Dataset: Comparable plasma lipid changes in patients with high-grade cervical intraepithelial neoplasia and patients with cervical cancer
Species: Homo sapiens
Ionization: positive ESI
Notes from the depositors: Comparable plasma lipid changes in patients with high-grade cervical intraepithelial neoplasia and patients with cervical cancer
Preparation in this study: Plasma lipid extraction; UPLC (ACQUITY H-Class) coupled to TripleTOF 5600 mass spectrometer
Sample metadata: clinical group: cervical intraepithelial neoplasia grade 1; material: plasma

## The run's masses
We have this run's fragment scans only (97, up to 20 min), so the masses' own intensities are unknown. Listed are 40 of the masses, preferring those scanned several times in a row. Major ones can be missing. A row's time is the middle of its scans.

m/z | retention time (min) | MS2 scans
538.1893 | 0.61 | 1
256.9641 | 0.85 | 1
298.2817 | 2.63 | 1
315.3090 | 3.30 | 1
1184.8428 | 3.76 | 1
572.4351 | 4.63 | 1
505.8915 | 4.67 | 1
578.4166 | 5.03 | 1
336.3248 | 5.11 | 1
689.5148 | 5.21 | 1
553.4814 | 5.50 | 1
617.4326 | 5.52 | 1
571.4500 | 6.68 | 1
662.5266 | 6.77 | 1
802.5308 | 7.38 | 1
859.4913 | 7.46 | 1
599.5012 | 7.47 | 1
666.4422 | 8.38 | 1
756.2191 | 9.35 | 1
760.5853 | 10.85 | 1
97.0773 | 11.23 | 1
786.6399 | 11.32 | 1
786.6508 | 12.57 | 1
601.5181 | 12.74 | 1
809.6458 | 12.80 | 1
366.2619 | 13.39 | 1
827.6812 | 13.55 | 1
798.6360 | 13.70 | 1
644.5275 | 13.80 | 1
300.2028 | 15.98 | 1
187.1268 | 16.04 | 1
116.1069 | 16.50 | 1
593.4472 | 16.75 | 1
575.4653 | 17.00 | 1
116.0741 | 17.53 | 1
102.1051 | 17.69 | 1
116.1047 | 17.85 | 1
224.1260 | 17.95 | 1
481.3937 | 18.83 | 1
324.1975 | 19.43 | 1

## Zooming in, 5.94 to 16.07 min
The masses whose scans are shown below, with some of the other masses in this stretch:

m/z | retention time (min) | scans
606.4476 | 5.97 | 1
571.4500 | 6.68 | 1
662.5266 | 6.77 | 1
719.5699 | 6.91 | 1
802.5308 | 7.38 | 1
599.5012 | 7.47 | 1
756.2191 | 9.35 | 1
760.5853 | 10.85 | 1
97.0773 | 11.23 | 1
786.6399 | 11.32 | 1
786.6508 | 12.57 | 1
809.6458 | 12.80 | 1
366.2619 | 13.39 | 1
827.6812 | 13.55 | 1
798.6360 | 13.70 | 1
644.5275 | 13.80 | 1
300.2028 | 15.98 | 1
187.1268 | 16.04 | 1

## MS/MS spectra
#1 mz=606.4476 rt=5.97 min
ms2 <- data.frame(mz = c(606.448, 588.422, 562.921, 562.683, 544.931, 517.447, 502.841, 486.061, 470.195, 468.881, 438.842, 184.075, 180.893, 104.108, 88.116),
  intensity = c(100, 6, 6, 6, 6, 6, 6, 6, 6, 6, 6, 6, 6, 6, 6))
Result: Best ion formula, uncertain: C32H65NO7P+.

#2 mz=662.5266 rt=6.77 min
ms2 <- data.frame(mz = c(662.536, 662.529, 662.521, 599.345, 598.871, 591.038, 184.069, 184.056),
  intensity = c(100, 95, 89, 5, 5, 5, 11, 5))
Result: Best ion formula, uncertain: C36H74N2O6P+. What was isolated is the M+1 isotope of that ion.

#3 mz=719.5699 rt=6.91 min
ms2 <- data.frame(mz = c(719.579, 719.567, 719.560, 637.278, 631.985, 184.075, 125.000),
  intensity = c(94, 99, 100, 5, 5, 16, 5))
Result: Likely the lipid SM 34:1;O3 (C39H79N2O7P, [M+H]+).
Assigned peaks: m/z 125.000 C2H6O4P+; m/z 719.567 C39H80N2O7P+ (precursor)

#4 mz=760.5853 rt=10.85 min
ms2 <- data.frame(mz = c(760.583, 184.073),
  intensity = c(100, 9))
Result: Best ion formula, uncertain: C42H83NO8P+.
Assigned peaks: m/z 184.073 C5H15NO4P+; m/z 760.583 C42H83NO8P+ (precursor)

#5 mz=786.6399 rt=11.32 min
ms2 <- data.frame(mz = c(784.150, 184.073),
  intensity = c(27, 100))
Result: Best ion formula, uncertain: C45H89NO7P+.
Assigned peaks: m/z 184.073 C5H15NO4P+

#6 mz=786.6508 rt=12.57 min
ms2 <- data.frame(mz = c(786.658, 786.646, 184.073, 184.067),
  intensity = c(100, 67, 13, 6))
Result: Tentatively the lipid SM 40:2;O2 (C45H89N2O6P, [M+H]+). What was isolated is the M+1 isotope of that ion.

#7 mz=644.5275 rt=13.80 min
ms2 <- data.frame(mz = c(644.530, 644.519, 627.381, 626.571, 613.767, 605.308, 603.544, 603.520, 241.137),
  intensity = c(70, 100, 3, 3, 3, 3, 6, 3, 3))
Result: Likely inorganic or metal-containing ion.

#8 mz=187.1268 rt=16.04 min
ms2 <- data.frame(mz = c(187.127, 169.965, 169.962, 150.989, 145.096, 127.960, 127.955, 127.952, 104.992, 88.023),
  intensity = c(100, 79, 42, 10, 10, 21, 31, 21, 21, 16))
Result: Best ion formula, uncertain: C9H19N2S+. The call may need more than this one scan.

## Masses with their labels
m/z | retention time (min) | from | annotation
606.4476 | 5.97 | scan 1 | tentatively C32H65NO7P+
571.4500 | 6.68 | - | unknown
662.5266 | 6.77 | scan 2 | perhaps an isotope peak of C36H74N2O6P+
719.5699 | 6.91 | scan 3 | likely SM 34:1;O3, C39H79N2O7P [M+H]+
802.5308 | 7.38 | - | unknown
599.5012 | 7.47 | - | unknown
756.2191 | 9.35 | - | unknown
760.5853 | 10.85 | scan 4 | tentatively C42H83NO8P+
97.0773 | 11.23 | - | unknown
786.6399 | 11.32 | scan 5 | tentatively C45H89NO7P+
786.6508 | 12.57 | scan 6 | perhaps an isotope peak of C45H90N2O6P+
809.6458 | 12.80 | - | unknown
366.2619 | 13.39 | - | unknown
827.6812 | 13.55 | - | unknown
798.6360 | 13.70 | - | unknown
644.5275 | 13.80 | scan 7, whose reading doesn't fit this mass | unknown
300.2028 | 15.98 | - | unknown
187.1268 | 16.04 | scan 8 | tentatively C9H19N2S+